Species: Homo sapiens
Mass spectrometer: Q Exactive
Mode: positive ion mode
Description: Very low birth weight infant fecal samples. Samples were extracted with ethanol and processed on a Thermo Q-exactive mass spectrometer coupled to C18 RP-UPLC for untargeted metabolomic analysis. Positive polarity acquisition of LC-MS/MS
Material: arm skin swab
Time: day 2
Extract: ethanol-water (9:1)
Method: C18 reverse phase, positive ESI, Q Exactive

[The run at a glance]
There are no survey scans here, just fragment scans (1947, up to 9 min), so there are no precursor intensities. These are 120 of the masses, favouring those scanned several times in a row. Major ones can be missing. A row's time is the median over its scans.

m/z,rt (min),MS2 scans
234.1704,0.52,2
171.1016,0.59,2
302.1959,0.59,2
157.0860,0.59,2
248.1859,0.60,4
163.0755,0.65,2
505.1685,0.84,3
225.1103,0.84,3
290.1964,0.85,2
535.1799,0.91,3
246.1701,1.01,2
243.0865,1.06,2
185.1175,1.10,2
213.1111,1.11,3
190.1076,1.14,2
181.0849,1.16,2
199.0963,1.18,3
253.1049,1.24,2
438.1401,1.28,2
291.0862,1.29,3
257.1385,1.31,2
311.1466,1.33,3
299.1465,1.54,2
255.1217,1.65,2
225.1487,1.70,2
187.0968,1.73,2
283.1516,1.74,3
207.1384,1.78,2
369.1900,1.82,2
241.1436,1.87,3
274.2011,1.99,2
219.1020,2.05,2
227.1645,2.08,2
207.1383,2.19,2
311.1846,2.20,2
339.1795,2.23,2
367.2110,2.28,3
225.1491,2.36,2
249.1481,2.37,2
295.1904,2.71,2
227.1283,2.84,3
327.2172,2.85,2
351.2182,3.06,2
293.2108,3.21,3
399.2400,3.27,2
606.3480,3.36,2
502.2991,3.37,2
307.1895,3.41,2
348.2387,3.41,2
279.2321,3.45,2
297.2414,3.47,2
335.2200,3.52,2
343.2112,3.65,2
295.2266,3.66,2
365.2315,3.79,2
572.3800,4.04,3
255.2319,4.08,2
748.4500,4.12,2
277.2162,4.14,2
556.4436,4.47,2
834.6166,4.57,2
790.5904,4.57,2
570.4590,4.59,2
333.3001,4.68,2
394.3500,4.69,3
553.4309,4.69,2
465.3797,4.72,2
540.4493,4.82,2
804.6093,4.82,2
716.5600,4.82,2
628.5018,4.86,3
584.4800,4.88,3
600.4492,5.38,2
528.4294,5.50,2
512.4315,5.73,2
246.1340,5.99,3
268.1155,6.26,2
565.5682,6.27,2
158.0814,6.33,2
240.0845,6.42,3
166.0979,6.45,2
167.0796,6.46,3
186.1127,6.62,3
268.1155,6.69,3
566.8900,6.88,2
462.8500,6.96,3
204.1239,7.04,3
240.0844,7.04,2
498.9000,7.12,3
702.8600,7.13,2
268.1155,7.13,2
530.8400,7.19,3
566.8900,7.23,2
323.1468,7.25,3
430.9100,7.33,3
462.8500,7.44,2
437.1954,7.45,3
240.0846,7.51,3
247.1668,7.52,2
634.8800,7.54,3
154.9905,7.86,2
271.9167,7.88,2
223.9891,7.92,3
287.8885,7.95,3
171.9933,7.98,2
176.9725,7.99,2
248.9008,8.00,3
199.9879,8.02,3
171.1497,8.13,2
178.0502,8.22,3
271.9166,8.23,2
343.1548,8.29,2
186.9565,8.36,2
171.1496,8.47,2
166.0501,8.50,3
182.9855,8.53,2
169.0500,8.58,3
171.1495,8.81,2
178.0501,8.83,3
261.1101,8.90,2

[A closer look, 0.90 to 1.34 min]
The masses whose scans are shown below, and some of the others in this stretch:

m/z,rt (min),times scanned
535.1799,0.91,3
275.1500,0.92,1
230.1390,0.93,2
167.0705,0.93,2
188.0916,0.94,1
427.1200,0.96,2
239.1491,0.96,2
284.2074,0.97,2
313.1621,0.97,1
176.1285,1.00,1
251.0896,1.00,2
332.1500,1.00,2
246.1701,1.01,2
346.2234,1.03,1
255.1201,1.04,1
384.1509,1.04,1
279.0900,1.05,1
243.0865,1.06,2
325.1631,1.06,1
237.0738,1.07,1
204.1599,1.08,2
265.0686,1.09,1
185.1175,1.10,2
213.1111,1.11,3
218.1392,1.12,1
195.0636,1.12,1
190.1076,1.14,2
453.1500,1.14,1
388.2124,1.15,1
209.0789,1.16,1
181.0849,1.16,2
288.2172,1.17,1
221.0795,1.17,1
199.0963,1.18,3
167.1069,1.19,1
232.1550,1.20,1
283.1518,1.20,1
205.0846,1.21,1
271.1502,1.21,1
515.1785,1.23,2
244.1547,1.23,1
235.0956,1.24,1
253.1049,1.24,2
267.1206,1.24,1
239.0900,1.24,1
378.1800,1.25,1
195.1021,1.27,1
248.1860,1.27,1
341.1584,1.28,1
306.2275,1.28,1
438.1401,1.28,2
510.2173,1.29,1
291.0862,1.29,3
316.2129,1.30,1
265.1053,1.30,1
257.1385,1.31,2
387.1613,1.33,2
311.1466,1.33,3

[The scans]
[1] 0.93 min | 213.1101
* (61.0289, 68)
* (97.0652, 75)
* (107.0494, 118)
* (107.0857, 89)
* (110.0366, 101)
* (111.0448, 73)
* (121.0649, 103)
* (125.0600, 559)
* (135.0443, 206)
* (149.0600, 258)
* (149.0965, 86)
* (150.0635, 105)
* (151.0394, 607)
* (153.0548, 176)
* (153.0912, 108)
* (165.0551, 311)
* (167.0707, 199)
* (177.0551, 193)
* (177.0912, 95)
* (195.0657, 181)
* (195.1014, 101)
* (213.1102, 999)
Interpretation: Best ion formula, uncertain: C9H18NaO4+. This spectrum alone may not be enough to confirm it.

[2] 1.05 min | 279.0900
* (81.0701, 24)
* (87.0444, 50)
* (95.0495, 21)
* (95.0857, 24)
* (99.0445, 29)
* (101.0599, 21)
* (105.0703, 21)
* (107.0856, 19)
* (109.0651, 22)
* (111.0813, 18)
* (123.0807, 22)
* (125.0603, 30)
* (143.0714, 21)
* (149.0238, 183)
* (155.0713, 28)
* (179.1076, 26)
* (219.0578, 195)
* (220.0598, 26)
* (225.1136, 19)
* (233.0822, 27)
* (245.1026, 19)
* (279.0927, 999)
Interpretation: Small ions: 155.0713 C8H11O3+, 143.0714 C7H11O3+, 125.0603 C7H9O2+, 111.0813 C7H11O+, 107.0856 C8H11+, 105.0703 C8H9+, 95.0857 C7H11+, 87.0444 C4H7O2+, 81.0701 C6H9+. Candidate ion formulas, none certain: C12H12FN4O3+ 0.24.

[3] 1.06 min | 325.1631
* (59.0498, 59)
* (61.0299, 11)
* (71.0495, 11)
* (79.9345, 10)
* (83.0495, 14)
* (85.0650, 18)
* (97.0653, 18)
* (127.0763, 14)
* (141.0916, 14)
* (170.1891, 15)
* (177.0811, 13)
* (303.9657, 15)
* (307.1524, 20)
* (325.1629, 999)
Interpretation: Best ion formula, uncertain: C15H26NaO6+. A better scan would help confirm this. (p = 0.71).
Assigned peaks: 325.1629: C15H26NaO6+ precursor; 307.1524: C15H24NaO5+ loss of H2O; 141.0916: C8H13O2+; 127.0763: C7H11O2+; 97.0653: C6H9O+; 85.0650: C5H9O+; 83.0495: C5H7O+; 71.0495: C4H7O+; 59.0498: C3H7O+

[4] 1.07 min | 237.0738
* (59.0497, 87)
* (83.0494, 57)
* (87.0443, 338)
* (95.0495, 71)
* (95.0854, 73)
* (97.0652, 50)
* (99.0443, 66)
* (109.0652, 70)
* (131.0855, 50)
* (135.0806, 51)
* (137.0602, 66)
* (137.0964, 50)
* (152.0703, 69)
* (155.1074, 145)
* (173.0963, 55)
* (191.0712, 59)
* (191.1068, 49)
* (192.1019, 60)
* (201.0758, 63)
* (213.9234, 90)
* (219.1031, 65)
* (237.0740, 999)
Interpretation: Best ion formula, uncertain: C10H14NaO5+. (p = 0.60).
Assigned peaks: 237.0740: C10H14NaO5+ precursor; 201.0758: C9H13O5+ loss of CHNa; 137.0602: C8H9O2+; 109.0652: C7H9O+; 99.0443: C5H7O2+; 97.0652: C6H9O+; 95.0854: C7H11+; 95.0495: C6H7O+; 87.0443: C4H7O2+; 83.0494: C5H7O+; 59.0497: C3H7O+

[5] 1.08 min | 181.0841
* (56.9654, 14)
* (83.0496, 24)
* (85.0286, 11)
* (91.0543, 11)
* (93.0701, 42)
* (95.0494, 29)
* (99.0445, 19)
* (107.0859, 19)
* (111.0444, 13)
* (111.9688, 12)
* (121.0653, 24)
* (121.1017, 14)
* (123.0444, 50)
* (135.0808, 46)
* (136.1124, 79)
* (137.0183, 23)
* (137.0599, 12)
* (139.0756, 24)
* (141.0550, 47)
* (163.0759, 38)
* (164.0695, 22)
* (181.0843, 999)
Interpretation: Best ion formula, uncertain: C8H14NaO3+.

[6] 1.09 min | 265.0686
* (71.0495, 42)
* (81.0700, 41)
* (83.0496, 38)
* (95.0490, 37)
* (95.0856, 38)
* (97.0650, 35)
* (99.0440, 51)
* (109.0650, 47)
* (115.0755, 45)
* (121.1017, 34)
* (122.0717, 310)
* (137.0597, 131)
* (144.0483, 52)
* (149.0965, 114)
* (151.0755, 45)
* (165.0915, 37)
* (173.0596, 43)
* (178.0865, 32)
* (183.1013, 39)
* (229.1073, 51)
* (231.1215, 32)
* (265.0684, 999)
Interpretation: Likely formula C11H14O6 ([M+Na]+, ion C11H14NaO6+). A better scan would help confirm this. (p = 0.73).
Assigned peaks: 265.0684: C11H14NaO6+ precursor; 173.0596: C11H9O2+; 151.0755: C9H11O2+; 137.0597: C8H9O2+; 115.0755: C6H11O2+; 109.0650: C7H9O+; 99.0440: C5H7O2+; 97.0650: C6H9O+; 95.0856: C7H11+; 95.0490: C6H7O+; 83.0496: C5H7O+; 81.0700: C6H9+; 71.0495: C4H7O+

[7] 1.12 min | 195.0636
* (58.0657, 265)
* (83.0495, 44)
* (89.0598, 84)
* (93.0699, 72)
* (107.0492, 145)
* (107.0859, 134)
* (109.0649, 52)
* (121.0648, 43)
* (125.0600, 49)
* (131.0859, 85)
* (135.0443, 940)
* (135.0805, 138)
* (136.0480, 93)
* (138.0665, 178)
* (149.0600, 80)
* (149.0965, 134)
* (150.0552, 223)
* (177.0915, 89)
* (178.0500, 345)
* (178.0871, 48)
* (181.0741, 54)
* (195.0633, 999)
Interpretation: Best ion formula, uncertain: C8H12NaO4+. A better scan would help confirm this.

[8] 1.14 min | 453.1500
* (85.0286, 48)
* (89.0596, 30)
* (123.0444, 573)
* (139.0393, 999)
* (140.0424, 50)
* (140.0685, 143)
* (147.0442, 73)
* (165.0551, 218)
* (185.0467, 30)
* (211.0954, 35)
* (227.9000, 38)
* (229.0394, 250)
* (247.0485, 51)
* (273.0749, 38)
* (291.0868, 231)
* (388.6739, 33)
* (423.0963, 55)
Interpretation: No annotation.

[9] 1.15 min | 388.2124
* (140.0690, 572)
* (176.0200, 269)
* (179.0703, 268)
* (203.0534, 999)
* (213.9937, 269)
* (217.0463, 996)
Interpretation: Best ion formula, uncertain: C22H30NO5+. A better scan would help confirm this.

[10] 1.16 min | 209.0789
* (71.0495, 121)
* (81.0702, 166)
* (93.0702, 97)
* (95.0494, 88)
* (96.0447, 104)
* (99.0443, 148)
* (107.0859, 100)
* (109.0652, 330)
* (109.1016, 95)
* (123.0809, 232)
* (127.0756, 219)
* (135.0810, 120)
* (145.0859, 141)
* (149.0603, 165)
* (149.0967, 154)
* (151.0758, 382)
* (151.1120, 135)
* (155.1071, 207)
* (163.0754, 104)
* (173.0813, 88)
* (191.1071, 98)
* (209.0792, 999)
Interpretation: Likely formula C9H14O4 ([M+Na]+, ion C9H14NaO4+). This ion alone may not settle the call. (p = 0.88).
Assigned peaks: 209.0792: C9H14NaO4+ precursor; 173.0813: C8H13O4+ loss of CHNa; 151.0758: C9H11O2+; 149.0603: C9H9O2+; 145.0859: C7H13O3+ loss of C2HNaO; 127.0756: C7H11O2+ loss of C2H3NaO2; 109.0652: C7H9O+; 107.0859: C8H11+; 99.0443: C5H7O2+; 95.0494: C6H7O+; 93.0702: C7H9+; 81.0702: C6H9+; 71.0495: C4H7O+

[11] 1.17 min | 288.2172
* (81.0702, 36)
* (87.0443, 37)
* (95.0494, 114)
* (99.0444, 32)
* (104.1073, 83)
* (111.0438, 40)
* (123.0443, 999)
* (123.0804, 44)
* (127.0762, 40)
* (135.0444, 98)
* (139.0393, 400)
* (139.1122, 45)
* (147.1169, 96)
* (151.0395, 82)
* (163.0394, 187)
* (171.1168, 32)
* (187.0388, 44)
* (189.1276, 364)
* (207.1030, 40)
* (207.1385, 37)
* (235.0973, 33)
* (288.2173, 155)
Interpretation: Best ion formula, uncertain: C15H30NO4+. A better scan would help confirm this. (p = 0.73).
Assigned peaks: 288.2173: C15H30NO4+ precursor; 189.1276: C13H17O+; 147.1169: C11H15+; 139.1122: C9H15O+; 139.0393: C7H7O3+; 135.0444: C8H7O2+; 123.0443: C7H7O2+; 111.0438: C6H7O2+; 104.1073: C5H14NO+; 95.0494: C6H7O+

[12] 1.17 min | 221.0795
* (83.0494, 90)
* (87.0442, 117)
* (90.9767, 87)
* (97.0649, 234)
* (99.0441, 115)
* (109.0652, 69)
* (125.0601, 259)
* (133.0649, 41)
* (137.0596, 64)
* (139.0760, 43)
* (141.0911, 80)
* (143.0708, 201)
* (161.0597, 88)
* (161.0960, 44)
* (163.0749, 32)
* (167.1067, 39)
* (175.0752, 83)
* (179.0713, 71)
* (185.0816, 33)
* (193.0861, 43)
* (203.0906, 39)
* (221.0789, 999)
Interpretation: Best ion formula, uncertain: C10H14NaO4+. (p = 0.61).
Structure candidates for C10H14O4 [M+Na]+, most likely first: 3,4-diacetylhexane-2,5-dione, CC(=O)C(C(C)=O)C(C(C)=O)C(C)=O, p=10%; none of these, p=90%
Assigned peaks: 221.0789: C10H14NaO4+ precursor; 185.0816: C9H13O4+ loss of CHNa; 179.0713: C10H11O3+; 163.0749: C10H11O2+; 161.0597: C10H9O2+; 143.0708: C7H11O3+ loss of C3H3NaO; 141.0911: C8H13O2+ loss of C2HNaO2; 139.0760: C8H11O2+ loss of C2H3NaO2; 137.0596: C8H9O2+ loss of C2H5NaO2; 133.0649: C9H9O+; 125.0601: C7H9O2+ loss of C3H5NaO2; 109.0652: C7H9O+; 99.0441: C5H7O2+; 97.0649: C6H9O+; 87.0442: C4H7O2+; 83.0494: C5H7O+

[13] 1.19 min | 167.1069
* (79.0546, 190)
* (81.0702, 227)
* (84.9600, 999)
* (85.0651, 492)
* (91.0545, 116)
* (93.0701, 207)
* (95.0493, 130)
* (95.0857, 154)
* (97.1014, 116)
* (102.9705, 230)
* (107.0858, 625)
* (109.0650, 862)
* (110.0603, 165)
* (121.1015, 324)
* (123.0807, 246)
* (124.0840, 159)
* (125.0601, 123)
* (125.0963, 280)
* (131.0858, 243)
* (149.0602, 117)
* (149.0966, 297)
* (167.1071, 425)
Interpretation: Likely formula C10H14O2 ([M+H]+, ion C10H15O2+). (p = 0.81).
Assigned peaks: 167.1071: C10H15O2+ precursor; 149.0966: C10H13O+ loss of H2O; 131.0858: C10H11+ loss of 2 H2O; 125.0601: C7H9O2+ loss of C3H6; 109.0650: C7H9O+ loss of C3H6O; 107.0858: C8H11+ loss of C2H4O2; 97.1014: C7H13+ loss of C3H2O2; 95.0857: C7H11+ loss of C3H4O2; 95.0493: C6H7O+ loss of C4H8O; 93.0701: C7H9+ loss of C3H6O2; 91.0545: C7H7+ loss of C3H8O2; 85.0651: C5H9O+ loss of C5H6O; 81.0702: C6H9+ loss of C4H6O2; 79.0546: C6H7+ loss of C4H8O2

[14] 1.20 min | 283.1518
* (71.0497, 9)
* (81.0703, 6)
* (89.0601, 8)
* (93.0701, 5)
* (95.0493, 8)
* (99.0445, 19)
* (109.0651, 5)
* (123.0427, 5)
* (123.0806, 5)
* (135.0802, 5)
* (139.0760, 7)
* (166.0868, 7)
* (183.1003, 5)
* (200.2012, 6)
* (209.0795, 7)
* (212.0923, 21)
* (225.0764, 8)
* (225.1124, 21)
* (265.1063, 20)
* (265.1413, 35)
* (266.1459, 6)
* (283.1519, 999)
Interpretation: Likely formula C13H24O5 ([M+Na]+, ion C13H24NaO5+). A better scan would help confirm this. (p = 0.80).
Assigned peaks: 283.1519: C13H24NaO5+ precursor; 265.1413: C13H22NaO4+ loss of H2O; 209.0795: C9H14NaO4+ loss of C4H10O; 183.1003: C8H16NaO3+; 139.0760: C8H11O2+; 123.0427: C5H8NaO2+; 109.0651: C7H9O+; 99.0445: C5H7O2+; 95.0493: C6H7O+; 93.0701: C7H9+; 89.0601: C4H9O2+; 81.0703: C6H9+; 71.0497: C4H7O+

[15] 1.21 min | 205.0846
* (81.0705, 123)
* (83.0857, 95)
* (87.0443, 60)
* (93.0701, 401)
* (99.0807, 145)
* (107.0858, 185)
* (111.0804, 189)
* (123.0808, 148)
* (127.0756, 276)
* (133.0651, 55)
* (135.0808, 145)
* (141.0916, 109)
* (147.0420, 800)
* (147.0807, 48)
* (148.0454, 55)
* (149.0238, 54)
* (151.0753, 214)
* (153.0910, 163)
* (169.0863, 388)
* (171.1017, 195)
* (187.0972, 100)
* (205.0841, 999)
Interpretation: Best ion formula, uncertain: C10H14NaO3+. (p = 0.65).
Structure candidates for C10H14O3 [M+Na]+, most likely first: 2,2,6-trimethyl-7,7a-dihydro-3aH-1,3-benzodioxol-4-one, CC1=CC(=O)C2OC(C)(C)OC2C1, p=5%; 2,2-dimethyl-4,4a,8,8a-tetrahydro-1,3-benzodioxin-5-one, CC1(C)OCC2C(=O)C=CCC2O1, p=4%; 2,2,3a-trimethyl-4,7a-dihydro-1,3-benzodioxol-5-one, CC1(C)OC2C=CC(=O)CC2(C)O1, p=3%; none of these, p=88%
Assigned peaks: 205.0841: C10H14NaO3+ precursor; 169.0863: C9H13O3+ loss of CHNa; 153.0910: C9H13O2+ loss of CHNaO; 151.0753: C9H11O2+ loss of CH3NaO; 147.0807: C10H11O+; 147.0420: C7H8NaO2+ loss of C3H6O; 141.0916: C8H13O2+ loss of C2HNaO; 133.0651: C9H9O+; 127.0756: C7H11O2+ loss of C3H3NaO; 111.0804: C7H11O+ loss of C3H3NaO2; 107.0858: C8H11+ loss of C2H3NaO3; 99.0807: C6H11O+; 93.0701: C7H9+; 87.0443: C4H7O2+; 83.0857: C6H11+; 81.0705: C6H9+

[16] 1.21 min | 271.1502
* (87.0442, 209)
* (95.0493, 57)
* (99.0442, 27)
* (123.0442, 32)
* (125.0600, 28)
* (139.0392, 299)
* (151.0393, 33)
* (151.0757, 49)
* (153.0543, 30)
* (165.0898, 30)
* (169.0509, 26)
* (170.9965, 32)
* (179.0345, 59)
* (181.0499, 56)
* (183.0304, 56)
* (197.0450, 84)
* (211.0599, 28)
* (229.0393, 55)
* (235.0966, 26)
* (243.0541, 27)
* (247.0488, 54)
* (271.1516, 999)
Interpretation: Small ions: 87.0442 C4H7O2+.

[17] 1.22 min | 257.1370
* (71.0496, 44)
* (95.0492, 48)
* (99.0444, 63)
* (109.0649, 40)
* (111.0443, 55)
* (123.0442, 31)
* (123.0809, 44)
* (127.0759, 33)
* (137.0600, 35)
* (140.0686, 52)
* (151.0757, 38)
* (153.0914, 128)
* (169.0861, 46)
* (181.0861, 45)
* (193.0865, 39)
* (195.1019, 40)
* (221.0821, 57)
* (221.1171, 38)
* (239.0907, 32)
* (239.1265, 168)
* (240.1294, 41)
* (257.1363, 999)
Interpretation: Best ion formula, uncertain: C11H22NaO5+. (p = 0.64).
Assigned peaks: 257.1363: C11H22NaO5+ precursor; 239.1265: C11H20NaO4+ loss of H2O; 169.0861: C9H13O3+; 153.0914: C9H13O2+; 151.0757: C9H11O2+; 137.0600: C8H9O2+; 127.0759: C7H11O2+; 123.0442: C7H7O2+; 111.0443: C6H7O2+; 109.0649: C7H9O+; 99.0444: C5H7O2+; 95.0492: C6H7O+; 71.0496: C4H7O+

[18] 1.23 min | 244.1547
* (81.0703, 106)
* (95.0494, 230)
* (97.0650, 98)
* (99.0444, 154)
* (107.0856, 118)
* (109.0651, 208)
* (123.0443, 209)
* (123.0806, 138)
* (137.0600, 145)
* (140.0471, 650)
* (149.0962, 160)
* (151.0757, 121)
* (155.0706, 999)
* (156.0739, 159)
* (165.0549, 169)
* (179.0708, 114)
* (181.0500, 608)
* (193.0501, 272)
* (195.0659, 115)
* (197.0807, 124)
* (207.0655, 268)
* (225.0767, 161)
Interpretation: Likely formula C12H18O4 ([M+NH4]+, ion C12H22NO4+). (p = 0.76).
Assigned peaks: 155.0706: C8H11O3+ loss of C4H11NO; 151.0757: C9H11O2+; 149.0962: C10H13O+; 140.0471: C7H8O3+•; 123.0443: C7H7O2+; 109.0651: C7H9O+; 107.0856: C8H11+; 99.0444: C5H7O2+; 97.0650: C6H9O+; 95.0494: C6H7O+; 81.0703: C6H9+

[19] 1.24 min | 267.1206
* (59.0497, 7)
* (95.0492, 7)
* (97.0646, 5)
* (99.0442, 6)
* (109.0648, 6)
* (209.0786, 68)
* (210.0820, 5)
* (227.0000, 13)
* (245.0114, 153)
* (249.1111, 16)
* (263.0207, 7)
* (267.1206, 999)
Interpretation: Likely formula C12H20O5 ([M+Na]+, ion C12H20NaO5+).

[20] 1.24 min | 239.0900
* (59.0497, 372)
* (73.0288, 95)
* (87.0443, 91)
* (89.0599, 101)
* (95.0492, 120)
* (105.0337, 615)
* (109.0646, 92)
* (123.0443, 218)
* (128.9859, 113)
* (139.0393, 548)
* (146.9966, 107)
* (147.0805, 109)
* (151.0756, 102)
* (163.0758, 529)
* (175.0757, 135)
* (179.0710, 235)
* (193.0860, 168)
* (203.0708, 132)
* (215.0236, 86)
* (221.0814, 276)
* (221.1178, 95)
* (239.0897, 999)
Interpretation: Small ions: 89.0599 C4H9O2+, 87.0443 C4H7O2+, 73.0288 C3H5O2+, 59.0497 C3H7O+. Often a marker: 89.0599 (polyethylene glycol unit); isomers are possible. Candidate ion formulas, none certain: C6H16N4O4P+ 0.39.

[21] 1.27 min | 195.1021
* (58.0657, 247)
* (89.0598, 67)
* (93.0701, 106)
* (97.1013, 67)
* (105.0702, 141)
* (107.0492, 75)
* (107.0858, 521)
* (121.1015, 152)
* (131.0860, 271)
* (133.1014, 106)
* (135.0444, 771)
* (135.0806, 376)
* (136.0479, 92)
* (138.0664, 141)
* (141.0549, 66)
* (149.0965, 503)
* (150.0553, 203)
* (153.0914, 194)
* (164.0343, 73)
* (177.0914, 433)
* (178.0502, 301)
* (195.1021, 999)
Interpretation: Likely formula C11H14O3 ([M+H]+, ion C11H15O3+). (p = 0.86).
Structure candidates for C11H14O3 [M+H]+, most likely first: Galiellalactone, CC1C=C2C(=O)OC3CCC(C1)C23O, p=18%; Dehydrololiolide, (R)-, CC1(C)CC(=O)CC2(C)OC(=O)C=C12, p=6%; 4a,5-dimethyl-4,5,6,7-tetrahydroisochromene-1,3-dione, CC1CCC=C2C(=O)OC(=O)CC21C, p=4%; 8-methyl-2-oxatricyclo[6.3.0.01,5]undecane-3,9-dione, CC12CCC3CC(=O)OC31CCC2=O, p=3%; none of these, p=69%
Assigned peaks: 195.1021: C11H15O3+ precursor; 177.0914: C11H13O2+ loss of H2O; 153.0914: C9H13O2+ loss of C2H2O; 149.0965: C10H13O+ loss of CH2O2; 141.0549: C7H9O3+ loss of C4H6; 135.0444: C8H7O2+ loss of C3H8O; 133.1014: C10H13+ loss of CH2O3; 131.0860: C10H11+ loss of CH2O2 + H2O; 107.0858: C8H11+ loss of C3H4O3; 107.0492: C7H7O+ loss of C4H8O2; 105.0702: C8H9+ loss of C3H6O3; 97.1013: C7H13+ loss of C4H2O3; 93.0701: C7H9+

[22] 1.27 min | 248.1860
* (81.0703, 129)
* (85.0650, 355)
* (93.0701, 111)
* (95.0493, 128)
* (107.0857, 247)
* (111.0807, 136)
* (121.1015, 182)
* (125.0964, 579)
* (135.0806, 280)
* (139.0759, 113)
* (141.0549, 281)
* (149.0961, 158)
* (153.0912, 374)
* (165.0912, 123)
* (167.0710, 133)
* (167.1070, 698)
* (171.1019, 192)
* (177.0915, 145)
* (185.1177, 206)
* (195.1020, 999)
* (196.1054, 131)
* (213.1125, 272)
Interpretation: Likely formula C12H22O4 ([M+NH4]+, ion C12H26NO4+). (p = 0.91).
Assigned peaks: 185.1177: C10H17O3+; 171.1019: C9H15O3+; 167.1070: C10H15O2+; 153.0912: C9H13O2+; 149.0961: C10H13O+; 111.0807: C7H11O+; 107.0857: C8H11+; 95.0493: C6H7O+; 93.0701: C7H9+; 85.0650: C5H9O+; 81.0703: C6H9+

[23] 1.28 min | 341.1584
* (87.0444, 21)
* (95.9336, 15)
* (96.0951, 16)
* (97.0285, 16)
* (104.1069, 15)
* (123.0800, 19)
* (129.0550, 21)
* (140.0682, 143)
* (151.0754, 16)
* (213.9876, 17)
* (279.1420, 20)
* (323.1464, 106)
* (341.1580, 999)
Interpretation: Small ions: 104.1069 C5H14NO+, 87.0444 C4H7O2+. Candidate ion formulas, none certain: C16H22N4NaO3+ 0.12.

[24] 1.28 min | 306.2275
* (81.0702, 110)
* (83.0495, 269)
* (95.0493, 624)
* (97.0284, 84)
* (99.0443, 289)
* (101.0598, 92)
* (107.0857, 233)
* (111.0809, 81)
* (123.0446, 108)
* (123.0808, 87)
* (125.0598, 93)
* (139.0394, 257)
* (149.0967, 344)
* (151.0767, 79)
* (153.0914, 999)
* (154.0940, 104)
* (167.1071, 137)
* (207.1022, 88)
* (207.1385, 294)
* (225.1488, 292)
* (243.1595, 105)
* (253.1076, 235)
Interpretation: Best ion formula, uncertain: C15H32NO5+. (p = 0.69).
Assigned peaks: 243.1595: C13H23O4+; 225.1488: C13H21O3+; 207.1385: C13H19O2+; 167.1071: C10H15O2+; 153.0914: C9H13O2+; 149.0967: C10H13O+; 139.0394: C7H7O3+; 125.0598: C7H9O2+; 123.0446: C7H7O2+; 111.0809: C7H11O+; 107.0857: C8H11+; 101.0598: C5H9O2+; 99.0443: C5H7O2+; 97.0284: C5H5O2+; 95.0493: C6H7O+; 83.0495: C5H7O+; 81.0702: C6H9+

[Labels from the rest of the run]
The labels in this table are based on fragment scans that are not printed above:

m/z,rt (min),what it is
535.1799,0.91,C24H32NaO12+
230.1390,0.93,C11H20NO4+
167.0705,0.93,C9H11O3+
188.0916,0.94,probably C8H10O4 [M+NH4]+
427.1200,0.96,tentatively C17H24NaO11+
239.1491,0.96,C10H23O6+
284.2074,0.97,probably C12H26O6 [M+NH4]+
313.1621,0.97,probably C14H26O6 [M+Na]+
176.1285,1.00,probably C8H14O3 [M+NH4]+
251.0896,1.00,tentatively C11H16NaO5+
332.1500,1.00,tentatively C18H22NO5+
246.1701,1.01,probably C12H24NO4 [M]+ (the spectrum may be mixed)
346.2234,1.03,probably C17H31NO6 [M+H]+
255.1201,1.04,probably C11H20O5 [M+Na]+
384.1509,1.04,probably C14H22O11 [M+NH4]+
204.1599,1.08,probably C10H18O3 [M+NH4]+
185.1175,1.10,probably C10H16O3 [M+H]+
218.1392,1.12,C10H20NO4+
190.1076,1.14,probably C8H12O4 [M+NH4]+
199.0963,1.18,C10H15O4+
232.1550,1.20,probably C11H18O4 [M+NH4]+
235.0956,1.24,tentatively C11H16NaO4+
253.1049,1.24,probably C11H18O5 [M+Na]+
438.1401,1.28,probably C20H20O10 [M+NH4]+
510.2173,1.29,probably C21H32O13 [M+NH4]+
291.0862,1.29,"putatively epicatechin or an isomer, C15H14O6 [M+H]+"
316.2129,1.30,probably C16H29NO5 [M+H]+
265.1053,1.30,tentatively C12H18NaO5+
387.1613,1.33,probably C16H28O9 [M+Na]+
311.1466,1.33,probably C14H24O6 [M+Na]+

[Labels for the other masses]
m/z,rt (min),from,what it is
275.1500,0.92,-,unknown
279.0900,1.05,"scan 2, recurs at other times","unknown (perhaps background, or a peak's tail)"
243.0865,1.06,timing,probably [M+H]+ of the molecule that gives 265.0686 (C11H14O6)
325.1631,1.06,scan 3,tentatively C15H26NaO6+
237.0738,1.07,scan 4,tentatively C10H14NaO5+
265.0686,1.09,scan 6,probably C11H14O6 [M+Na]+
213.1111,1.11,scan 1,tentatively C9H18NaO4+
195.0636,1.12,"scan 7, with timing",probably [M+Na]+ of the molecule that gives 190.1076 (C8H12O4)
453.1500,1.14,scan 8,unknown
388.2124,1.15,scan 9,tentatively C22H30NO5+
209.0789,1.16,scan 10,probably C9H14O4 [M+Na]+
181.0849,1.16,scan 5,tentatively C8H14NaO3+
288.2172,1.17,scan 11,tentatively C15H30NO4+
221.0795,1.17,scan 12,tentatively C10H14NaO4+
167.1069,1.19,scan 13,probably C10H14O2 [M+H]+
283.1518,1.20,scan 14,probably C13H24O5 [M+Na]+
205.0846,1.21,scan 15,tentatively C10H14NaO3+
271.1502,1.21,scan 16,unknown
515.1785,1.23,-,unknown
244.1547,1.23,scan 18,probably C12H18O4 [M+NH4]+
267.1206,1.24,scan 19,probably C12H20O5 [M+Na]+
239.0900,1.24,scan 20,unknown
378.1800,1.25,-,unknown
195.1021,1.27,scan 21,probably C11H14O3 [M+H]+
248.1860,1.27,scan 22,probably C12H22O4 [M+NH4]+
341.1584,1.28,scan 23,unknown
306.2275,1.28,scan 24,tentatively C15H32NO5+
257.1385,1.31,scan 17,tentatively C11H22NaO5+

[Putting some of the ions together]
- At 1.09 min, 2 masses probably come from one molecule, C11H14O6: 265.0686 [M+Na]+ and 243.0865 [M+H]+.
- At 1.14 min, 2 masses probably come from one molecule, C8H12O4: 190.1076 [M+NH4]+ and 195.0636 [M+Na]+.